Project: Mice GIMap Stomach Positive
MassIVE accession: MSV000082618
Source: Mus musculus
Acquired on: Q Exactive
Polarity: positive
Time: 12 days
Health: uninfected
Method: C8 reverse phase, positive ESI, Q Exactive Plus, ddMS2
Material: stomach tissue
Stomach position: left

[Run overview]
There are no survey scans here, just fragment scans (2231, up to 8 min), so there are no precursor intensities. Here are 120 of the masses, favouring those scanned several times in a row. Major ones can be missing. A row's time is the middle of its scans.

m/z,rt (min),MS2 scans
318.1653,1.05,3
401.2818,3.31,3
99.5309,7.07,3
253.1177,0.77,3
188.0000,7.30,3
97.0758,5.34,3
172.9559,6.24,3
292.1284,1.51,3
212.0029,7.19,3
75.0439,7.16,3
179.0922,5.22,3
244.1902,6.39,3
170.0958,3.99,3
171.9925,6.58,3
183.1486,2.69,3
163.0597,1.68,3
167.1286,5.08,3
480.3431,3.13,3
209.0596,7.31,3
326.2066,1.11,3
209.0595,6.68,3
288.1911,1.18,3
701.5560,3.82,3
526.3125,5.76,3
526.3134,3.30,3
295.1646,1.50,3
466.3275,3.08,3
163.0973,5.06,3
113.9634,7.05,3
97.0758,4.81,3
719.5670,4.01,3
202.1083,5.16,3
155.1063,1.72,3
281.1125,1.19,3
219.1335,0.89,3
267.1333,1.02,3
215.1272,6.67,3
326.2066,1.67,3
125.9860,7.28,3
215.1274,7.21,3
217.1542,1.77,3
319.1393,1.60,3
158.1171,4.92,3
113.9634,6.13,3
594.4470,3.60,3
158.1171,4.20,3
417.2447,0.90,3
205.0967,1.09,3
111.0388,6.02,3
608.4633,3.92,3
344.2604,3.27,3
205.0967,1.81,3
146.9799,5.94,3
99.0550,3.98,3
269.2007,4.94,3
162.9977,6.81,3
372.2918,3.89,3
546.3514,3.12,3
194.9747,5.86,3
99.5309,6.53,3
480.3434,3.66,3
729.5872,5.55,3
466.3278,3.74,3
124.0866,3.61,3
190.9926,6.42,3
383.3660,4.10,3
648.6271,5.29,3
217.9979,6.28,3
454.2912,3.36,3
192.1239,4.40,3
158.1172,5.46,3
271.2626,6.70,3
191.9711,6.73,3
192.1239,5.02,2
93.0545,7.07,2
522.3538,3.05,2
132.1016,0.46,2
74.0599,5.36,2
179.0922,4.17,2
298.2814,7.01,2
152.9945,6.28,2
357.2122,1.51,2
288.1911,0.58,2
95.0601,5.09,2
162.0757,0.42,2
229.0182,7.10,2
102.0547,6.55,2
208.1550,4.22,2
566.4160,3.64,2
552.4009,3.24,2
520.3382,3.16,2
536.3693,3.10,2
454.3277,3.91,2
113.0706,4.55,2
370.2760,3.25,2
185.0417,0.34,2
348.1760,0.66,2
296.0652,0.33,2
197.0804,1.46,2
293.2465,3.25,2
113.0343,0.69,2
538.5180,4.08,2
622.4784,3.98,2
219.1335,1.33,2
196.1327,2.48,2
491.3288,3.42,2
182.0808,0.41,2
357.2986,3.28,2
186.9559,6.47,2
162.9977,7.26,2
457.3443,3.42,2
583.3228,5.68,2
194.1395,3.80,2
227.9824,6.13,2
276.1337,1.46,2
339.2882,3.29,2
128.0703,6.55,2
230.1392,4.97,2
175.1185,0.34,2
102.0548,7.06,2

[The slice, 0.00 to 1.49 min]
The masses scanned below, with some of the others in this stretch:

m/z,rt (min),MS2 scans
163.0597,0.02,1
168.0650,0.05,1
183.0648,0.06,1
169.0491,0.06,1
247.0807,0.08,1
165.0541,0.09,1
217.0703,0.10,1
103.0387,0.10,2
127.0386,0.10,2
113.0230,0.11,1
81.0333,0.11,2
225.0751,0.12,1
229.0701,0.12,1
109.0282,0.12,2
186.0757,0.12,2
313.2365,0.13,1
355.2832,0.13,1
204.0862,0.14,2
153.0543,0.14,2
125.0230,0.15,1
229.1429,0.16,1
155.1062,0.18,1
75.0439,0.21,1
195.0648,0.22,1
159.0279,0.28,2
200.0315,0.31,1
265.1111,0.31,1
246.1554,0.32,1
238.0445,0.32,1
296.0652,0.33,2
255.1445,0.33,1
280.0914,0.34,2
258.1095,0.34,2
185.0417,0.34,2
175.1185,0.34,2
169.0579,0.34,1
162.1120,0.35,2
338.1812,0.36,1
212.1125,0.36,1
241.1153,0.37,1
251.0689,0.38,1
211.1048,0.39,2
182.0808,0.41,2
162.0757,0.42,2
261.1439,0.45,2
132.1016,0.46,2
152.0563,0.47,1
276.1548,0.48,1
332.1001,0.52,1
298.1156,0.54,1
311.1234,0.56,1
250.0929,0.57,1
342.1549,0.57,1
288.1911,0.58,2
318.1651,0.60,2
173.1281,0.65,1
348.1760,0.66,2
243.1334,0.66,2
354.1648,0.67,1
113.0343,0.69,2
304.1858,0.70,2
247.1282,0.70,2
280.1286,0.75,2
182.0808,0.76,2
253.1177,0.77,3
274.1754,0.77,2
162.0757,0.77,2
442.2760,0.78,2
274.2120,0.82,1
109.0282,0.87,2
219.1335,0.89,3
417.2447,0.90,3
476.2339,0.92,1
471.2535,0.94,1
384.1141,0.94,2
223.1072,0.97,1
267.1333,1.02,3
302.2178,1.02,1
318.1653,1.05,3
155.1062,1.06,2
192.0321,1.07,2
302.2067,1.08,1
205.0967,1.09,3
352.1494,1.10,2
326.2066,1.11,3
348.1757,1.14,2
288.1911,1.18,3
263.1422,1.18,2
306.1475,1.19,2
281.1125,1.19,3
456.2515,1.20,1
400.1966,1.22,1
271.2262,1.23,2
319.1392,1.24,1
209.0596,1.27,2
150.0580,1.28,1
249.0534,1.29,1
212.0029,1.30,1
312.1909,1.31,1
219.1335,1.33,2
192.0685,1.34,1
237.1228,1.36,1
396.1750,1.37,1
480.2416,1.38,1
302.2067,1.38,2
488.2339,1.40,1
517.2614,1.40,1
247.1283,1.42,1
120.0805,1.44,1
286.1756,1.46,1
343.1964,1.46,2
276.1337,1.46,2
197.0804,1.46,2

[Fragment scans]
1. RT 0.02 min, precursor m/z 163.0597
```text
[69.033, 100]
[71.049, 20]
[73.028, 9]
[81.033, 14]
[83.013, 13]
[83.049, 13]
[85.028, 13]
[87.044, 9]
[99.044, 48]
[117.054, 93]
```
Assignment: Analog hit: Monomethyl glutaric acid | COC(=O)CCCC(=O)O | [M+H-H2O]+ | delta +34.0055 | +H2O2. Ion formula C6H11O5+. The scaffold is a hypothesis.
Assigned peaks:
- 117.054 C5H9O3+ (loss of CH2O2)
- 99.044 C5H7O2+ (loss of CH2O2 + H2O)
- 87.044 C4H7O2+ (loss of C2H4O3)
- 85.028 C4H5O2+ (loss of C2H6O3)
- 83.049 C5H7O+ (loss of CH4O4)
- 81.033 C5H5O+
- 73.028 C3H5O2+ (loss of C3H6O3)
- 71.049 C4H7O+ (loss of C2H4O4)
- 69.033 C4H5O+ (loss of C2H6O4)

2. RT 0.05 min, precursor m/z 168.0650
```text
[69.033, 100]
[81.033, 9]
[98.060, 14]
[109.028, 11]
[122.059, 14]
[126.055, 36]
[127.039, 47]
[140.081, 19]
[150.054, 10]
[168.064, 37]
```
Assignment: Ion formula C8H10NO3+; adduct and structure open. Confidence 0.99.
Assigned peaks:
- 168.064 precursor
- 150.054 C8H8NO2+ (loss of H2O)
- 127.039 C6H7O3+ (loss of C2H3N)
- 126.055 C6H8NO2+ (loss of C2H2O)
- 122.059 C7H8NO+ (loss of CH2O2)
- 109.028 C6H5O2+ (loss of C2H5NO)
- 98.060 C5H8NO+ (loss of C3H2O2)
- 81.033 C5H5O+ (loss of C3H5NO2)
- 69.033 C4H5O+ (loss of C4H5NO2)

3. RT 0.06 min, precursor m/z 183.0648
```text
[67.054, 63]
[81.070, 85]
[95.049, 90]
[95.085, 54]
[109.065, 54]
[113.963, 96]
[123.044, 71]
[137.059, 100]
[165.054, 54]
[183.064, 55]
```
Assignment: Ion formula C9H11O4+; adduct and structure open. Confidence 1.00.
Assigned peaks:
- 183.064 precursor
- 165.054 C9H9O3+ (loss of H2O)
- 137.059 C8H9O2+ (loss of CH2O2)
- 123.044 C7H7O2+ (loss of C2H4O2)
- 109.065 C7H9O+ (loss of C2H2O3)
- 95.085 C7H11+ (loss of C2O4)
- 95.049 C6H7O+ (loss of C3H4O3)
- 81.070 C6H9+ (loss of C3H2O4)
- 67.054 C5H7+ (loss of C4H4O4)

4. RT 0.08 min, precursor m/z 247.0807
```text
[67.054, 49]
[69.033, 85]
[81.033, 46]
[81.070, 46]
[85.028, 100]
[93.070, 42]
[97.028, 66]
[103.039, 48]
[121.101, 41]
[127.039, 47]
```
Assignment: Formula only (level 4): C10H14O7, [M+H]+.
Assigned peaks:
- 127.039 C6H7O3+ (loss of C4H8O4)
- 103.039 C4H7O3+ (loss of C6H8O4)
- 97.028 C5H5O2+ (loss of C5H10O5)
- 93.070 C7H9+ (loss of C3H6O7)
- 85.028 C4H5O2+ (loss of C6H10O5)
- 81.070 C6H9+ (loss of C4H6O7)
- 81.033 C5H5O+ (loss of C5H10O6)
- 69.033 C4H5O+ (loss of C6H10O6)
- 67.054 C5H7+ (loss of C5H8O7)

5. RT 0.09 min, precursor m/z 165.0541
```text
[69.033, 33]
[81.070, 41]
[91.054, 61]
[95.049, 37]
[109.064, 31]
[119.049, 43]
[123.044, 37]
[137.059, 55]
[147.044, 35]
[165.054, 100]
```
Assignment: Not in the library, but it fragments like 2-(hydroxymethyl)benzoic acid (O=C(O)c1ccccc1CO) offset by +12.0000 = +C. So [M+H]+ of C9H8O3. The formula is firmer than the structure.
Assigned peaks:
- 165.054 precursor
- 147.044 C9H7O2+ (loss of H2O)
- 137.059 C8H9O2+ (loss of CO)
- 123.044 C7H7O2+ (loss of C2H2O)
- 119.049 C8H7O+ (loss of CH2O2)
- 109.064 C7H9O+ (loss of C2O2)
- 95.049 C6H7O+ (loss of C3H2O2)
- 91.054 C7H7+ (loss of C2H2O3)
- 81.070 C6H9+ (loss of C3O3)
- 69.033 C4H5O+ (loss of C5H4O2)

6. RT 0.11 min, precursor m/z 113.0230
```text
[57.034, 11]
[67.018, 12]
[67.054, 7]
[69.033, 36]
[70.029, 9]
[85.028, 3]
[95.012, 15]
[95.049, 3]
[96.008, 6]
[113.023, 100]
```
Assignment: Ion formula C5H5O3+; adduct and structure open. Confidence 1.00.
Assigned peaks:
- 113.023 precursor
- 95.012 C5H3O2+ (loss of H2O)
- 85.028 C4H5O2+ (loss of CO)
- 69.033 C4H5O+ (loss of CO2)
- 67.018 C4H3O+ (loss of CH2O2)
- 57.034 C3H5O+ (loss of C2O2)

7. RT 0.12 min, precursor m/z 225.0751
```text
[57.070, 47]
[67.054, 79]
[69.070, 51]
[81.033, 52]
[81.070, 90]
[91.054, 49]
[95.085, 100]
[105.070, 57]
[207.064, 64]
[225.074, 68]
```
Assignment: Level 4: C11H13O5+.
Assigned peaks:
- 225.074 precursor
- 207.064 C11H11O4+ (loss of H2O)
- 105.070 C8H9+ (loss of C3H4O5)
- 95.085 C7H11+ (loss of C4H2O5)
- 91.054 C7H7+ (loss of C4H6O5)
- 81.070 C6H9+ (loss of C5H4O5)
- 81.033 C5H5O+ (loss of C6H8O4)
- 69.070 C5H9+ (loss of C6H4O5)
- 67.054 C5H7+ (loss of C6H6O5)
- 57.070 C4H9+ (loss of C7H4O5)

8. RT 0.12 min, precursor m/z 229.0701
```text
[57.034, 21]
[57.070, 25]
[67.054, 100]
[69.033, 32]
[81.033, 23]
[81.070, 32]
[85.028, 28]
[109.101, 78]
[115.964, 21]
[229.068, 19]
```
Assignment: Comes out with scan 4, and the two masses fit one molecule, C10H14O7, as [M+H]+ there and [M+H-H2O]+ here. So this ion is probably C10H13O6+.
Assigned peaks:
- 229.068 precursor
- 85.028 C4H5O2+ (loss of C6H8O4)
- 81.070 C6H9+ (loss of C4H4O6)
- 81.033 C5H5O+ (loss of C5H8O5)
- 69.033 C4H5O+ (loss of C6H8O5)
- 67.054 C5H7+ (loss of C5H6O6)
- 57.070 C4H9+ (loss of C6H4O6)
- 57.034 C3H5O+ (loss of C7H8O5)

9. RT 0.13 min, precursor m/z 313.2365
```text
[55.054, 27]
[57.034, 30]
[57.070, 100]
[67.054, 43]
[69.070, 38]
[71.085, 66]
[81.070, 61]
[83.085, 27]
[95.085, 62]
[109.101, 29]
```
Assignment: Ion formula C18H33O4+; adduct and structure open. Confidence 1.00.
Assigned peaks:
- 109.101 C8H13+
- 95.085 C7H11+
- 83.085 C6H11+
- 81.070 C6H9+
- 71.085 C5H11+
- 69.070 C5H9+
- 67.054 C5H7+
- 57.070 C4H9+
- 57.034 C3H5O+
- 55.054 C4H7+

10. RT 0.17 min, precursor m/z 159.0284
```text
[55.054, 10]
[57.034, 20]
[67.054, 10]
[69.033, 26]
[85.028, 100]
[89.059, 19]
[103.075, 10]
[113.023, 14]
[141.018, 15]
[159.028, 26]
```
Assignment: Ion formula C6H7O5+; adduct and structure open. Confidence 0.98.
Assigned peaks:
- 159.028 precursor
- 141.018 C6H5O4+ (loss of H2O)
- 113.023 C5H5O3+ (loss of CH2O2)
- 85.028 C4H5O2+ (loss of C2H2O3)
- 69.033 C4H5O+ (loss of C2H2O4)
- 57.034 C3H5O+ (loss of C3H2O4)

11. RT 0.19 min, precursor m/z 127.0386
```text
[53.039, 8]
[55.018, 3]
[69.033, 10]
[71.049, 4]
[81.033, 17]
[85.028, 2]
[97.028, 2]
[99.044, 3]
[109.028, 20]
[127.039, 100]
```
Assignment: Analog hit: Monomethyl glutaric acid | COC(=O)CCCC(=O)O | [M+H-H2O]+ | delta -2.0157 | -H2. That gives C6H7O3+. The scaffold is a hypothesis.
Assigned peaks:
- 127.039 precursor
- 109.028 C6H5O2+ (loss of H2O)
- 99.044 C5H7O2+ (loss of CO)
- 97.028 C5H5O2+ (loss of CH2O)
- 85.028 C4H5O2+ (loss of C2H2O)
- 81.033 C5H5O+ (loss of CH2O2)
- 71.049 C4H7O+ (loss of C2O2)
- 69.033 C4H5O+ (loss of C2H2O2)
- 55.018 C3H3O+ (loss of C3H4O2)
- 53.039 C4H5+ (loss of C2H2O3)

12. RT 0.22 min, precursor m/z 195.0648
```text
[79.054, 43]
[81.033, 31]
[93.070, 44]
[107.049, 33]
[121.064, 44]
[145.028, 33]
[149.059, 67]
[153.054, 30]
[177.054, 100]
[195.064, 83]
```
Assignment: Formula C10H10O4 ([M+H]+), rings plus double bonds: 6. No structure assigned.
Assigned peaks:
- 195.064 precursor
- 177.054 C10H9O3+ (loss of H2O)
- 153.054 C8H9O3+ (loss of C2H2O)
- 149.059 C9H9O2+ (loss of CH2O2)
- 145.028 C9H5O2+
- 121.064 C8H9O+ (loss of C2H2O3)
- 107.049 C7H7O+ (loss of C3H4O3)
- 93.070 C7H9+ (loss of C3H2O4)
- 81.033 C5H5O+ (loss of C5H6O3)
- 79.054 C6H7+ (loss of C4H4O4)

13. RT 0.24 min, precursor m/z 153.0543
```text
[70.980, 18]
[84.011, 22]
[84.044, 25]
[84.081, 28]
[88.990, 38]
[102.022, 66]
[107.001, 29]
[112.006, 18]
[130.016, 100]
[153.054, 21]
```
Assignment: Probably not a sample metabolite as such: calcium adduct ion, CaC2H13N2O3+. Confidence 0.55.

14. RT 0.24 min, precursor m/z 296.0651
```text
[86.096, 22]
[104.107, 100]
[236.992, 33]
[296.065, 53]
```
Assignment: Likely Glycero-3-phosphocholine, C[N+](C)(C)CCOP(=O)([O-])OCC(O)CO (C8H20NO6P, [M+K]+). Confidence 0.87. Likely class: Glycerophospholipids.
Assigned peaks:
- 296.065 precursor
- 236.992 C5H11KO6P+ (loss of C3H9N)
- 104.107 C5H14NO+ choline
- 86.096 C5H12N+
Chance of each structure for C8H20NO6P [M+K]+:
- 87% Glycero-3-phosphocholine, C[N+](C)(C)CCOP(=O)([O-])OCC(O)CO
- 13% not listed

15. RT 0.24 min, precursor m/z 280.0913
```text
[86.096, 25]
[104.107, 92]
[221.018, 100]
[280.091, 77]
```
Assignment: Appears at about the same time as scan 14, and together they fit one molecule, C8H20NO6P, as [M+K]+ there and [M+Na]+ here. [M+Na]+, C8H20NO6P, C[N+](C)(C)CCOP(=O)([O-])OCC(O)CO, Glycero-3-phosphocholine [level 2]. (Lipids and lipid-like molecules / Glycerophospholipids).
Assigned peaks:
- 280.091 precursor
- 221.018 C5H11NaO6P+ (loss of C3H9N)
- 104.107 C5H14NO+ choline
- 86.096 C5H12N+ (loss of C3H8NaO6P)

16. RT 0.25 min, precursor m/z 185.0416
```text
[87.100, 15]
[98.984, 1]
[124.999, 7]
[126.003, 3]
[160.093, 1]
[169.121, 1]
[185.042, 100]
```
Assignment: Tentative composition C6H10NaO5+. This scan alone may not settle the call.

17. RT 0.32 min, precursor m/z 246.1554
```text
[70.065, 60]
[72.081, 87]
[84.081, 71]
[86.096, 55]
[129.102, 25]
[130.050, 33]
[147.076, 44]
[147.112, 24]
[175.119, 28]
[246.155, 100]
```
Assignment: C9H20N5O3+; most likely C9H19N5O3 as [M+H]+. No structure assigned. Confidence 0.96. Likely class: Carboxylic acids and derivatives.
Assigned peaks:
- 246.155 precursor
- 175.119 C6H15N4O2+ (loss of C3H5NO)
- 147.112 C6H15N2O2+ (loss of C3H5N3O)
- 147.076 C5H11N2O3+ (loss of C4H9N3)
- 130.050 C5H8NO3+ (loss of C4H12N4)
- 129.102 C6H13N2O+ (loss of C3H7N3O2)
- 86.096 C5H12N+ (loss of C4H8N4O3)
- 84.081 C5H10N+ (loss of C4H10N4O3)
- 72.081 C4H10N+ (loss of C5H10N4O3)
- 70.065 C4H8N+ (loss of C5H12N4O3)
Chance of each structure for C9H19N5O3 [M+H]+:
- 15% alanylarginine, CC(N)C(=O)NC(CCCN=C(N)N)C(=O)O
- 8% Arginylalanine, CC(NC(=O)C(N)CCCNC(=N)N)C(=O)O
- 77% not listed

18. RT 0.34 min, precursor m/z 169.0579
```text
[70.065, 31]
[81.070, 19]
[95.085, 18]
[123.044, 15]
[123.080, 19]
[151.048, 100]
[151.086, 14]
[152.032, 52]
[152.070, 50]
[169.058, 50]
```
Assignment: C5H10N2NaO3+; most likely C5H10N2O3 as [M+Na]+. No structure assigned. Confidence 0.93. Likely class: Carboxylic acids and derivatives.
Assigned peaks:
- 169.058 precursor
- 152.032 C5H7NNaO3+ (loss of NH3)
- 151.048 C5H8N2NaO2+ (loss of H2O)
- 70.065 C4H8N+ (loss of CH2NNaO3)
Chance of each structure for C5H10N2O3 [M+Na]+:
- 49% Glutamine, NC(=O)CCC(N)C(=O)O
- 5% Isoglutamine, NC(=O)C(N)CCC(=O)O
- 46% not listed

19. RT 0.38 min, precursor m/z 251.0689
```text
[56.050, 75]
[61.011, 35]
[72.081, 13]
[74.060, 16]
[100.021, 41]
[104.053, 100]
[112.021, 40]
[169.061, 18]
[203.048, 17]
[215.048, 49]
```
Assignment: Ion formula C8H15N2O5S+; adduct and structure open. Confidence 0.97. Likely class: Carboxylic acids and derivatives.
Assigned peaks:
- 215.048 C8H11N2O3S+ (loss of 2 H2O)
- 203.048 C7H11N2O3S+ (loss of CH4O2)
- 169.061 C7H9N2O3+
- 112.021 C5H6NS+ (loss of C3H9NO5)
- 104.053 C4H10NS+ (loss of C4H5NO5)
- 100.021 C4H6NS+ (loss of C4H9NO5)
- 74.060 C3H8NO+ (loss of C5H7NO4S)
- 72.081 C4H10N+ (loss of C4H5NO5S)
- 61.011 C2H5S+ (loss of C6H10N2O5)
- 56.050 C3H6N+ (loss of C5H9NO5S)

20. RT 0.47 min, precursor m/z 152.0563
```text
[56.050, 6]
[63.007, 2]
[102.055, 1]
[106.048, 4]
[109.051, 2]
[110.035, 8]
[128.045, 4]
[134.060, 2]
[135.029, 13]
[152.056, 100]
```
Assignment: Ion formula C5H6N5O+; adduct and structure open. Confidence 1.00. Likely class: Imidazopyrimidines.
Assigned peaks:
- 152.056 precursor
- 135.029 C5H3N4O+ (loss of NH3)
- 110.035 C4H4N3O+ (loss of CH2N2)
- 109.051 C4H5N4+ (loss of HNCO)
- 56.050 C3H6N+ (loss of C2N4O)

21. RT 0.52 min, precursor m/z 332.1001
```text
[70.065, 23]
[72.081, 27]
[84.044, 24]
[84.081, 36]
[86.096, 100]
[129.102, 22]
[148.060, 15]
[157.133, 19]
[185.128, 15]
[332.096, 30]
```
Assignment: [M+K]+ of C14H19N3O4; probably Phe-Gln, NC(=O)CCC(NC(=O)C(N)Cc1ccccc1)C(=O)O or a near isomer. Confidence 0.82. Likely class: Carboxylic acids and derivatives. Another ion of the same compound would help confirm this.
Assigned peaks:
- 185.128 C9H17N2O2+ (loss of C5H2KNO2)
- 157.133 C8H17N2O+ (loss of C6H2KNO3)
- 148.060 C5H10NO4+ (loss of C9H9KN2)
- 129.102 C6H13N2O+
- 86.096 C5H12N+
- 84.081 C5H10N+
- 84.044 C4H6NO+
- 72.081 C4H10N+
- 70.065 C4H8N+

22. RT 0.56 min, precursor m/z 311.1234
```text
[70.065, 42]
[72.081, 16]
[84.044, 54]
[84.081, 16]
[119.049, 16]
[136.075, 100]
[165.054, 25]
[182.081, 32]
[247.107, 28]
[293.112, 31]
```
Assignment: [M+H]+ of C14H18N2O6: Glutamyltyrosine, NC(CCC(=O)NC(Cc1ccc(O)cc1)C(=O)O)C(=O)O, or an isomer much like it. Confidence 0.90. Likely class: Carboxylic acids and derivatives.
Assigned peaks:
- 293.112 C14H17N2O5+ (loss of H2O)
- 247.107 C13H15N2O3+ (loss of CH2O2 + H2O)
- 182.081 C9H12NO3+ (loss of C5H7NO3)
- 165.054 C9H9O3+ (loss of C5H10N2O3)
- 136.075 C8H10NO+ (loss of C6H9NO5)
- 119.049 C8H7O+ (loss of C6H12N2O5)
- 84.081 C5H10N+
- 84.044 C4H6NO+
- 72.081 C4H10N+
- 70.065 C4H8N+
Chance of each structure for C14H18N2O6 [M+H]+:
- 44% Glutamyltyrosine, NC(CCC(=O)NC(Cc1ccc(O)cc1)C(=O)O)C(=O)O
- 6% alpha-Glutamyl-Tyrosine, NC(CCC(=O)O)C(=O)NC(Cc1ccc(O)cc1)C(=O)O
- 50% not listed

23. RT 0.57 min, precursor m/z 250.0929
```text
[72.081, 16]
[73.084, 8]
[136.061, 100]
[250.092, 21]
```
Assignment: Tentative composition C10H12N5O3+. Confidence 0.73.
Assigned peaks:
- 250.092 precursor
- 136.061 C5H6N5+ (loss of C5H6O3)
Chance of each structure for C10H11N5O3 [M+H]+:
- 11% Nc1ncnc2c1ncn2C1OC(CO)C2OC21
- 11% Nc1ncnc2c1ncn2C1OC(CO)=CC1O
- 6% Nc1ncnc2c1ncn2C1C=C(O)C(CO)O1 (in silico)
- 72% not listed

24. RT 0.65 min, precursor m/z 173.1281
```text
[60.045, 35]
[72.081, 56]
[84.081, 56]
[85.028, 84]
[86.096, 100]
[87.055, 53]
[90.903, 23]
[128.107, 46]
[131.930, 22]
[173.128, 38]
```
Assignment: Ion formula C8H17N2O2+; adduct and structure open. May be an in-source fragment. Confidence 0.92.
Assigned peaks:
- 173.128 precursor
- 128.107 C7H14NO+ (loss of CH3NO)
- 87.055 C3H7N2O+ (loss of C5H10O)
- 86.096 C5H12N+ (loss of C3H5NO2)
- 85.028 C4H5O2+ (loss of C4H12N2)
- 84.081 C5H10N+ (loss of C3H7NO2)
- 72.081 C4H10N+ (loss of C4H7NO2)
- 60.045 C2H6NO+ (loss of C6H11NO)

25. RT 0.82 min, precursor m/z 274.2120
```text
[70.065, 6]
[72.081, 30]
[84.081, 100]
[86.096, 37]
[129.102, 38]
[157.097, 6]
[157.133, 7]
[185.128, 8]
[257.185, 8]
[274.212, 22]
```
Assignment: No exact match. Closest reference: Lysyl-Isoleucine, CCC(C)C(NC(=O)C(N)CCCCN)C(=O)O ([M+H]+ 260.1969), shifted by +14.0157 (+CH2). Ion C13H28N3O3+, neutral C13H27N3O3. The formula is firmer than the structure.
Assigned peaks:
- 274.212 precursor
- 257.185 C13H25N2O3+ (loss of NH3)
- 185.128 C9H17N2O2+ (loss of C4H11NO)
- 157.133 C8H17N2O+ (loss of C5H11NO2)
- 157.097 C7H13N2O2+ (loss of C6H15NO)
- 129.102 C6H13N2O+ (loss of C7H15NO2)
- 86.096 C5H12N+ (loss of C8H16N2O3)
- 84.081 C5H10N+ (loss of C8H18N2O3)
- 72.081 C4H10N+
- 70.065 C4H8N+

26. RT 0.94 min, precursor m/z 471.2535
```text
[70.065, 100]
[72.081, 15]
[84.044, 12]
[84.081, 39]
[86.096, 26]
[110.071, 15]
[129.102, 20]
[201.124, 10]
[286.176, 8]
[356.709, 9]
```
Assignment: C20H35N6O7+; most likely C20H34N6O7 as [M+H]+. No structure assigned. Confidence 0.93. Likely class: Polypeptides.
Assigned peaks:
- 286.176 C13H24N3O4+ (loss of C7H11N3O3)
- 201.124 C9H17N2O3+
- 129.102 C6H13N2O+
- 110.071 C5H8N3+
- 86.096 C5H12N+
- 84.081 C5H10N+
- 84.044 C4H6NO+
- 72.081 C4H10N+
- 70.065 C4H8N+
Chance of each structure for C20H34N6O7 [M+H]+:
- 7% CCC(C)C(NC(=O)C(CC(N)=O)NC(=O)C1CCCN1)C(=O)NC(CCC(N)=O)C(=O)O (in silico)
- 4% CC(C)CC(NC(=O)C(CC(N)=O)NC(=O)C1CCCN1)C(=O)NC(CCC(N)=O)C(=O)O (in silico)
- 89% not listed

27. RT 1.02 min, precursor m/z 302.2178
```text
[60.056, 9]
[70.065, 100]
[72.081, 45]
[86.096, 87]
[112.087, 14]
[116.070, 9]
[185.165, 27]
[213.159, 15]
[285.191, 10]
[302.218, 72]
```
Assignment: C13H28N5O3+; most likely C13H27N5O3 as [M+H]+. No structure assigned. Confidence 0.97. Likely class: Carboxylic acids and derivatives.
Assigned peaks:
- 302.218 precursor
- 285.191 C13H25N4O3+ (loss of NH3)
- 213.159 C11H21N2O2+ (loss of C2H7N3O)
- 185.165 C10H21N2O+ (loss of C3H7N3O2)
- 116.070 C5H10NO2+ (loss of C8H18N4O)
- 112.087 C5H10N3+ (loss of C8H18N2O3)
- 86.096 C5H12N+
- 72.081 C4H10N+
- 70.065 C4H8N+

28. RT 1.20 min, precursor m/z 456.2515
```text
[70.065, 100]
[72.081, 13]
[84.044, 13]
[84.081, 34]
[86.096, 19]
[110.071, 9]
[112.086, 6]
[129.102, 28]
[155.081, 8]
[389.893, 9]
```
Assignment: By mass alone: 155.081 C7H11N2O2+, 129.102 C6H13N2O+, 112.086 C5H10N3+, 110.071 C5H8N3+, 86.096 C5H12N+, 84.081 C5H10N+, 84.044 C4H6NO+, 72.081 C4H10N+, 70.065 C4H8N+. Commonly read as 86.096 (leucine or isoleucine immonium), 84.081 (lysine or pipecolate immonium), 70.065 (proline immonium), though other structures fit. Ranked ion formulas (unconfirmed): C22H38N3O5S+ 0.38. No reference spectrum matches.

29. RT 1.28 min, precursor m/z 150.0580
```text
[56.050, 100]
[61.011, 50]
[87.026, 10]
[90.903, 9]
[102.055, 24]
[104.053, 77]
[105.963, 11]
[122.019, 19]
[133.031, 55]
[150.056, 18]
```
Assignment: Methionine, C5H11NO2S, [M+H]+, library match (level 2). SMILES CSCCC(N)C(=O)O. (Organic acids and derivatives > Carboxylic acids and derivatives).
Assigned peaks:
- 133.031 C5H9O2S+ (loss of NH3)
- 104.053 C4H10NS+ (loss of CH2O2)
- 102.055 C4H8NO2+ (loss of CH4S)
- 87.026 C4H7S+ (loss of CH5NO2)
- 61.011 C2H5S+ (loss of C3H7NO2)
- 56.050 C3H6N+ (loss of C2H6O2S)

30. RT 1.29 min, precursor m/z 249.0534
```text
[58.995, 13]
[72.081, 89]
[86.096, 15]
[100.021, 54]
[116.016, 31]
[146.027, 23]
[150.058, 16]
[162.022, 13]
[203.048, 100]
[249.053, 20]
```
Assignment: C8H13N2O5S+; most likely C8H12N2O5S as [M+H]+. No structure assigned. Confidence 0.94. Likely class: Carboxylic acids and derivatives.
Assigned peaks:
- 249.053 precursor
- 203.048 C7H11N2O3S+ (loss of CH2O2)
- 162.022 C5H8NO3S+ (loss of C3H5NO2)
- 150.058 C5H12NO2S+ (loss of C3HNO3)
- 146.027 C5H8NO2S+ (loss of C3H5NO3)
- 116.016 C4H6NOS+ (loss of C4H7NO4)
- 100.021 C4H6NS+ (loss of C4H7NO5)
- 86.096 C5H12N+ (loss of C3HNO5S)
- 72.081 C4H10N+ (loss of C4H3NO5S)
- 58.995 C2H3S+ (loss of C6H10N2O5)
Chance of each structure for C8H12N2O5S [M+H]+:
- 8% CC1(C(=O)O)NC(C(=O)NCC(=O)O)CS1 (in silico)
- 6% O=C(O)CNC(=O)C1CSCC(C(=O)O)N1 (in silico)
- 86% not listed

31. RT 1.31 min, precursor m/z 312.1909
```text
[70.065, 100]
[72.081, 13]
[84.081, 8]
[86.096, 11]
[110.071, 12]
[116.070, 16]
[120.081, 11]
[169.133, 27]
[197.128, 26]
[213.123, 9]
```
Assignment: C15H26N3O4+; most likely C15H25N3O4 as [M+H]+. No structure assigned. Confidence 0.98.
Assigned peaks:
- 213.123 C10H17N2O3+ (loss of C5H9NO)
- 197.128 C10H17N2O2+ (loss of C5H9NO2)
- 169.133 C9H17N2O+ (loss of C6H9NO3)
- 120.081 C8H10N+ (loss of C7H16N2O4)
- 116.070 C5H10NO2+ (loss of C10H16N2O2)
- 110.071 C5H8N3+
- 86.096 C5H12N+
- 84.081 C5H10N+
- 72.081 C4H10N+
- 70.065 C4H8N+

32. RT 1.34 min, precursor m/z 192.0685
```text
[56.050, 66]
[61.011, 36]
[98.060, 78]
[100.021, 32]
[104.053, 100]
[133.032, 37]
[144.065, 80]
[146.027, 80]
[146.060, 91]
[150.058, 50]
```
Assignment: Level 2: N-acetyl-dl-methionine | C7H13NO3S | [M+H]+ | CSCCC(NC(C)=O)C(=O)O. Belongs to Carboxylic acids and derivatives.
Assigned peaks:
- 150.058 C5H12NO2S+ (loss of C2H2O)
- 146.027 C5H8NO2S+ (loss of C2H6O)
- 144.065 C6H10NO3+ (loss of CH4S)
- 133.032 C5H9O2S+ (loss of C2H5NO)
- 104.053 C4H10NS+ (loss of C3H4O3)
- 100.021 C4H6NS+ (loss of C3H8O3)
- 98.060 C5H8NO+ (loss of C2H6O2S)
- 61.011 C2H5S+ (loss of C5H9NO3)
- 56.050 C3H6N+ (loss of C4H8O3S)

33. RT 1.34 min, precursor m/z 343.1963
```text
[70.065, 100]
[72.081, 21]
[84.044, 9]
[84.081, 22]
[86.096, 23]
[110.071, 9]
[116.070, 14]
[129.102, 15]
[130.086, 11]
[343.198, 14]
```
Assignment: C15H27N4O5+; most likely C15H26N4O5 as [M+H]+. No structure assigned. Confidence 0.97. Likely class: Carboxylic acids and derivatives.
Assigned peaks:
- 343.198 precursor
- 130.086 C6H12NO2+
- 129.102 C6H13N2O+
- 116.070 C5H10NO2+
- 110.071 C5H8N3+
- 86.096 C5H12N+
- 84.081 C5H10N+
- 84.044 C4H6NO+
- 72.081 C4H10N+
- 70.065 C4H8N+
Chance of each structure for C15H26N4O5 [M+H]+:
- 12% Asn-Ile-Pro, CCC(C)C(NC(=O)C(N)CC(N)=O)C(=O)N1CCCC1C(=O)O
- 5% Asn-Leu-Pro, CC(C)CC(NC(=O)C(N)CC(N)=O)C(=O)N1CCCC1C(=O)O
- 83% not listed

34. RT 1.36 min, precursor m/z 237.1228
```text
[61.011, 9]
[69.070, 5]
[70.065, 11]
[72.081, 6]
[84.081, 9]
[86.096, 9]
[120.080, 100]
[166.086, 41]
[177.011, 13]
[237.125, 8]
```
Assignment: C12H17N2O3+; most likely C12H16N2O3 as [M+H]+. No structure assigned. Confidence 0.91. Likely class: Carboxylic acids and derivatives.
Assigned peaks:
- 237.125 precursor
- 166.086 C9H12NO2+ (loss of C3H5NO)
- 120.080 C8H10N+ (loss of C4H7NO3)
- 86.096 C5H12N+ (loss of C7H5NO3)
- 84.081 C5H10N+ (loss of C7H7NO3)
- 72.081 C4H10N+ (loss of C8H7NO3)
- 70.065 C4H8N+ (loss of C8H9NO3)
- 69.070 C5H9+ (loss of C7H8N2O3)
Chance of each structure for C12H16N2O3 [M+H]+:
- 28% Ala-phe, CC(N)C(=O)NC(Cc1ccccc1)C(=O)O
- 72% not listed

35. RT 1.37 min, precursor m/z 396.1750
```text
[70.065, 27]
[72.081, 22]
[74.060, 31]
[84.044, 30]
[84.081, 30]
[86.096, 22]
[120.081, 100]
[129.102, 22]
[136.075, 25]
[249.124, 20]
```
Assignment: C18H26N3O7+; most likely C18H25N3O7 as [M+H]+. No structure assigned. Confidence 0.98.
Assigned peaks:
- 136.075 C8H10NO+
- 129.102 C6H13N2O+
- 120.081 C8H10N+
- 86.096 C5H12N+
- 84.081 C5H10N+
- 84.044 C4H6NO+
- 74.060 C3H8NO+
- 72.081 C4H10N+
- 70.065 C4H8N+

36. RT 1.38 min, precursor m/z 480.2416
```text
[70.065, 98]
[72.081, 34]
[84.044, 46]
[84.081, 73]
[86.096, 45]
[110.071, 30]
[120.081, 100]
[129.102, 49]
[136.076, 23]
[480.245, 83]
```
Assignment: By mass alone: 136.076 C8H10NO+, 129.102 C6H13N2O+, 120.081 C8H10N+, 86.096 C5H12N+, 84.081 C5H10N+, 84.044 C4H6NO+, 72.081 C4H10N+, 70.065 C4H8N+. Commonly read as 136.076 (tyrosine immonium), 120.081 (phenylalanine immonium), 86.096 (leucine or isoleucine immonium), though other structures fit. No formula scored well. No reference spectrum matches.

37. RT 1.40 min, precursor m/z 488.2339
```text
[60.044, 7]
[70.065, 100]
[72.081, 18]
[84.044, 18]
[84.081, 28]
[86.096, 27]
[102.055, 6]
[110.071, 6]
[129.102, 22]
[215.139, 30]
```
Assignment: Tentative composition C20H34N5O9+. Confidence 0.78.
Assigned peaks:
- 215.139 C10H19N2O3+
- 129.102 C6H13N2O+
- 110.071 C5H8N3+
- 102.055 C4H8NO2+
- 86.096 C5H12N+
- 84.081 C5H10N+
- 84.044 C4H6NO+
- 72.081 C4H10N+
- 70.065 C4H8N+
- 60.044 C2H6NO+

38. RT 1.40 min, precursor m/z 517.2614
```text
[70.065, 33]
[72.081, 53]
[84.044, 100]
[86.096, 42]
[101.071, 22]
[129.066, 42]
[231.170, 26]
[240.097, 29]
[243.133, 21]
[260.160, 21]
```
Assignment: C21H37N6O9+; most likely C21H36N6O9 as [M+H]+. No structure assigned. Confidence 0.98. Likely class: Polypeptides.
Assigned peaks:
- 260.160 C11H22N3O4+
- 243.133 C11H19N2O4+
- 240.097 C10H14N3O4+
- 231.170 C11H23N2O3+
- 129.066 C5H9N2O2+
- 101.071 C4H9N2O+
- 86.096 C5H12N+
- 84.044 C4H6NO+
- 72.081 C4H10N+
- 70.065 C4H8N+

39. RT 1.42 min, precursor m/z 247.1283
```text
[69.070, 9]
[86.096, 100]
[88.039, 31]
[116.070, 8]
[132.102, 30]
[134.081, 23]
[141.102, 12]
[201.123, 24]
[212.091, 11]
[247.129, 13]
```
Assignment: Level 3: C10H18N2O5 | [M+H]+ | aspartylleucine or isomer | CC(C)CC(NC(=O)C(N)CC(=O)O)C(=O)O. Compound class: Carboxylic acids and derivatives.
Assigned peaks:
- 247.129 precursor
- 212.091 C10H14NO4+ (loss of H2O + NH3)
- 201.123 C9H17N2O3+ (loss of CH2O2)
- 141.102 C7H13N2O+ (loss of C3H6O4)
- 132.102 C6H14NO2+ (loss of C4H5NO3)
- 116.070 C5H10NO2+ (loss of C5H9NO3)
- 88.039 C3H6NO2+ (loss of C7H13NO3)
- 86.096 C5H12N+ (loss of C5H7NO5)
- 69.070 C5H9+ (loss of C5H10N2O5)

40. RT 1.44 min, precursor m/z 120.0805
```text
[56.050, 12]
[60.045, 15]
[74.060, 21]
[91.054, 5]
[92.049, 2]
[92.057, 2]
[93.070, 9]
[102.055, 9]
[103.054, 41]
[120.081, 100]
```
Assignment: Ion formula C8H10N+; adduct and structure open. May be an in-source fragment. Confidence 1.00.
Assigned peaks:
- 120.081 precursor
- 103.054 C8H7+ (loss of NH3)
- 93.070 C7H9+ (loss of HCN)
- 92.049 C6H6N+ (loss of C2H4)
- 91.054 C7H7+ (loss of CH3N)
- 56.050 C3H6N+ (loss of C5H4)

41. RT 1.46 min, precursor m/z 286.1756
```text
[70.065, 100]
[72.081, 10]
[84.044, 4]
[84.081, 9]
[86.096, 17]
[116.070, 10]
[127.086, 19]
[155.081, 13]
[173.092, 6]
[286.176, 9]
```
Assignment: C13H24N3O4+; most likely C13H23N3O4 as [M+H]+. No structure assigned. Confidence 0.99.
Assigned peaks:
- 286.176 precursor
- 173.092 C7H13N2O3+ (loss of C6H11NO)
- 155.081 C7H11N2O2+ (loss of C6H13NO2)
- 127.086 C6H11N2O+ (loss of C7H13NO3)
- 116.070 C5H10NO2+ (loss of C8H14N2O2)
- 86.096 C5H12N+
- 84.081 C5H10N+
- 84.044 C4H6NO+
- 72.081 C4H10N+
- 70.065 C4H8N+
Chance of each structure for C13H23N3O4 [M+H]+:
- 16% Gly-Pro-Ile, CCC(C)C(NC(=O)C1CCCN1C(=O)CN)C(=O)O
- 10% Gly-Pro-Leu, CC(C)CC(NC(=O)C1CCCN1C(=O)CN)C(=O)O
- 74% not listed

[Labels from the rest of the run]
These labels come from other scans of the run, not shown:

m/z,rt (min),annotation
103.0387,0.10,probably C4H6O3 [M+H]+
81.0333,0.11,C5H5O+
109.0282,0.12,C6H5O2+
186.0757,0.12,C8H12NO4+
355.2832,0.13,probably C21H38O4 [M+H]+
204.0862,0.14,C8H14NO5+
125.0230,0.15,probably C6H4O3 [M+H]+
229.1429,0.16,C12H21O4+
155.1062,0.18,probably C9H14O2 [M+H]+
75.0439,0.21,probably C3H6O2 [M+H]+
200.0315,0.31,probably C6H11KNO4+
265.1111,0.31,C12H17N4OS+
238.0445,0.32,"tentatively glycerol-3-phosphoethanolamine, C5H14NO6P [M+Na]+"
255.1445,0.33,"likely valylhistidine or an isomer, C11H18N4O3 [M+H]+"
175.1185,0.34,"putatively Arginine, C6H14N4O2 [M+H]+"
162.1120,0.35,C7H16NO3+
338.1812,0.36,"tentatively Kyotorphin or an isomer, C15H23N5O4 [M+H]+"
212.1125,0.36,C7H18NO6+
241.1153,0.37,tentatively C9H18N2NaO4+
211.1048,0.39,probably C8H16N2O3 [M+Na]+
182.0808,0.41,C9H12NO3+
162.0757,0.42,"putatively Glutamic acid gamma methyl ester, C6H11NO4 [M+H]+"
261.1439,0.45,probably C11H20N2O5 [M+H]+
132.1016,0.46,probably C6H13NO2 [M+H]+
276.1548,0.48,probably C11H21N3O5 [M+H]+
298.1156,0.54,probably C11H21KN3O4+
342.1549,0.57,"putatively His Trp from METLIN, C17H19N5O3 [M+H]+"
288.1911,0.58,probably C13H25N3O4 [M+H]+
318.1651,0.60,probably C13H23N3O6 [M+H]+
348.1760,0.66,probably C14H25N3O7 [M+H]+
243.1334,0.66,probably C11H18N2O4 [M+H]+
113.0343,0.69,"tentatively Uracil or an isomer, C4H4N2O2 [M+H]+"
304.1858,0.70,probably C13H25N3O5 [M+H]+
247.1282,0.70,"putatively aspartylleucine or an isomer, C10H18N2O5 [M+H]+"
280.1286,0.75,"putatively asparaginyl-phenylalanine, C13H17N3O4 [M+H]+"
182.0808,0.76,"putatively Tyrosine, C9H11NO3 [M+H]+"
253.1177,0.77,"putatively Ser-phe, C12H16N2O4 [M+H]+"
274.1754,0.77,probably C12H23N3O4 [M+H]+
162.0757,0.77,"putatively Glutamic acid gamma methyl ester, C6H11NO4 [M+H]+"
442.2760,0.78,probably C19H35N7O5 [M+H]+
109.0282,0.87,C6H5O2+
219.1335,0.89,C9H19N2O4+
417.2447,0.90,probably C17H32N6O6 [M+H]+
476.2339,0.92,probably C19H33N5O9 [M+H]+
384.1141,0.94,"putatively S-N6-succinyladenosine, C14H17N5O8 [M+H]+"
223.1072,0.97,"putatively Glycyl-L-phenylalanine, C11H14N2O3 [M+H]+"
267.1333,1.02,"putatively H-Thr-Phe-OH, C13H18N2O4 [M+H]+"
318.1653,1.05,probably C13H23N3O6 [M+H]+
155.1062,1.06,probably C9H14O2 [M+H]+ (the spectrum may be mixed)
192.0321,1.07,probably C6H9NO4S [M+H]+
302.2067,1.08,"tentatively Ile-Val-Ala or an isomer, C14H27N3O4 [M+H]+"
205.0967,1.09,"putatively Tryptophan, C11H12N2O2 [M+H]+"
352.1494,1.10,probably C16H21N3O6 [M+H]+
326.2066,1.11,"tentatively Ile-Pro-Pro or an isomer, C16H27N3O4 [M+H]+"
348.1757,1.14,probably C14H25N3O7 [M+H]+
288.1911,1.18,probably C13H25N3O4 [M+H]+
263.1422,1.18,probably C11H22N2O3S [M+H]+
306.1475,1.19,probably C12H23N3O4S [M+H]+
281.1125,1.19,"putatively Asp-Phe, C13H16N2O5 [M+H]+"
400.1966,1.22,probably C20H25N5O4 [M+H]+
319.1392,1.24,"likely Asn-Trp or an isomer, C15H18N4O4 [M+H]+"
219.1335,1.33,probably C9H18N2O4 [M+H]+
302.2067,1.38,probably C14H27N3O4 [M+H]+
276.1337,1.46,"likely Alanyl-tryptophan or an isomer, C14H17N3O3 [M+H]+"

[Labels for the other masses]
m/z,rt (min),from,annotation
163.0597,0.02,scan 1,C6H11O5+
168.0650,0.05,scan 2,C8H10NO3+
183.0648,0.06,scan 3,C9H11O4+
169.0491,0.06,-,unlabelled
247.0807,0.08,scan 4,probably C10H14O7 [M+H]+
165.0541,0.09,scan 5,probably C9H8O3 [M+H]+
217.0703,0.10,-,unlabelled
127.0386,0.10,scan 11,C6H7O3+
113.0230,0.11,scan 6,C5H5O3+
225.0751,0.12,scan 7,C11H13O5+
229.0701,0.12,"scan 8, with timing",probably [M+H-H2O]+ of the molecule that gives 247.0807 (C10H14O7)
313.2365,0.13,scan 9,C18H33O4+
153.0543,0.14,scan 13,probably a calcium adduct ion
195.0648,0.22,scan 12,probably C10H10O4 [M+H]+
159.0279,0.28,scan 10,C6H7O5+
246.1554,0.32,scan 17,probably C9H19N5O3 [M+H]+
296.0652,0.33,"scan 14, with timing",probably [M+K]+ of the molecule that gives 280.0914 (putatively Glycero-3-phosphocholine)
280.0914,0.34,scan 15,"putatively Glycero-3-phosphocholine, C8H20NO6P [M+Na]+"
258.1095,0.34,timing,probably [M+H]+ of the molecule that gives 280.0914 (putatively Glycero-3-phosphocholine)
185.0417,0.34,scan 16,tentatively C6H10NaO5+
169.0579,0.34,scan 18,probably C5H10N2O3 [M+Na]+
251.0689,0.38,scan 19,C8H15N2O5S+
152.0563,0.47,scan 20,C5H6N5O+
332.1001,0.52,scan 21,"likely Phe-Gln or an isomer, C14H19N3O4 [M+K]+"
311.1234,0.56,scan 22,"Glutamyltyrosine or an isomer, C14H18N2O6 [M+H]+"
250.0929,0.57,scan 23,tentatively C10H12N5O3+
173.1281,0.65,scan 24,C8H17N2O2+
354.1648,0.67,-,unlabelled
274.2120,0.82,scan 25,probably C13H27N3O3 [M+H]+
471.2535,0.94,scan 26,probably C20H34N6O7 [M+H]+
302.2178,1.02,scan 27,probably C13H27N5O3 [M+H]+
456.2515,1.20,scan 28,unlabelled
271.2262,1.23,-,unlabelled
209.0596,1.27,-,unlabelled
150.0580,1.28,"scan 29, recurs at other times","putatively Methionine, C5H11NO2S [M+H]+ (perhaps background, or a peak's tail)"
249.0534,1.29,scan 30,probably C8H12N2O5S [M+H]+
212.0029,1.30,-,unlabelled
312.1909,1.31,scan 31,probably C15H25N3O4 [M+H]+
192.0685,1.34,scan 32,"putatively N-acetyl-dl-methionine, C7H13NO3S [M+H]+"
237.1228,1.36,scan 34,probably C12H16N2O3 [M+H]+
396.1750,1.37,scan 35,probably C18H25N3O7 [M+H]+
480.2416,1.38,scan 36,unlabelled
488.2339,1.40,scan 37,tentatively C20H34N5O9+
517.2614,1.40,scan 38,probably C21H36N6O9 [M+H]+
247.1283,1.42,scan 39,"tentatively aspartylleucine or an isomer, C10H18N2O5 [M+H]+"
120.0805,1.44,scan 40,C8H10N+
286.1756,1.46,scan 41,probably C13H23N3O4 [M+H]+
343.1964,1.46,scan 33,probably C15H26N4O5 [M+H]+
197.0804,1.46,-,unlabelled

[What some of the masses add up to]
- At 0.08 min, 2 masses probably come from one molecule, C10H14O7: 247.0807 [M+H]+ and 229.0701 [M+H-H2O]+.
- At 0.34 min, 3 masses probably come from one molecule, putatively Glycero-3-phosphocholine (C8H20NO6P): 280.0914 [M+Na]+, 258.1095 [M+H]+ and 296.0652 [M+K]+.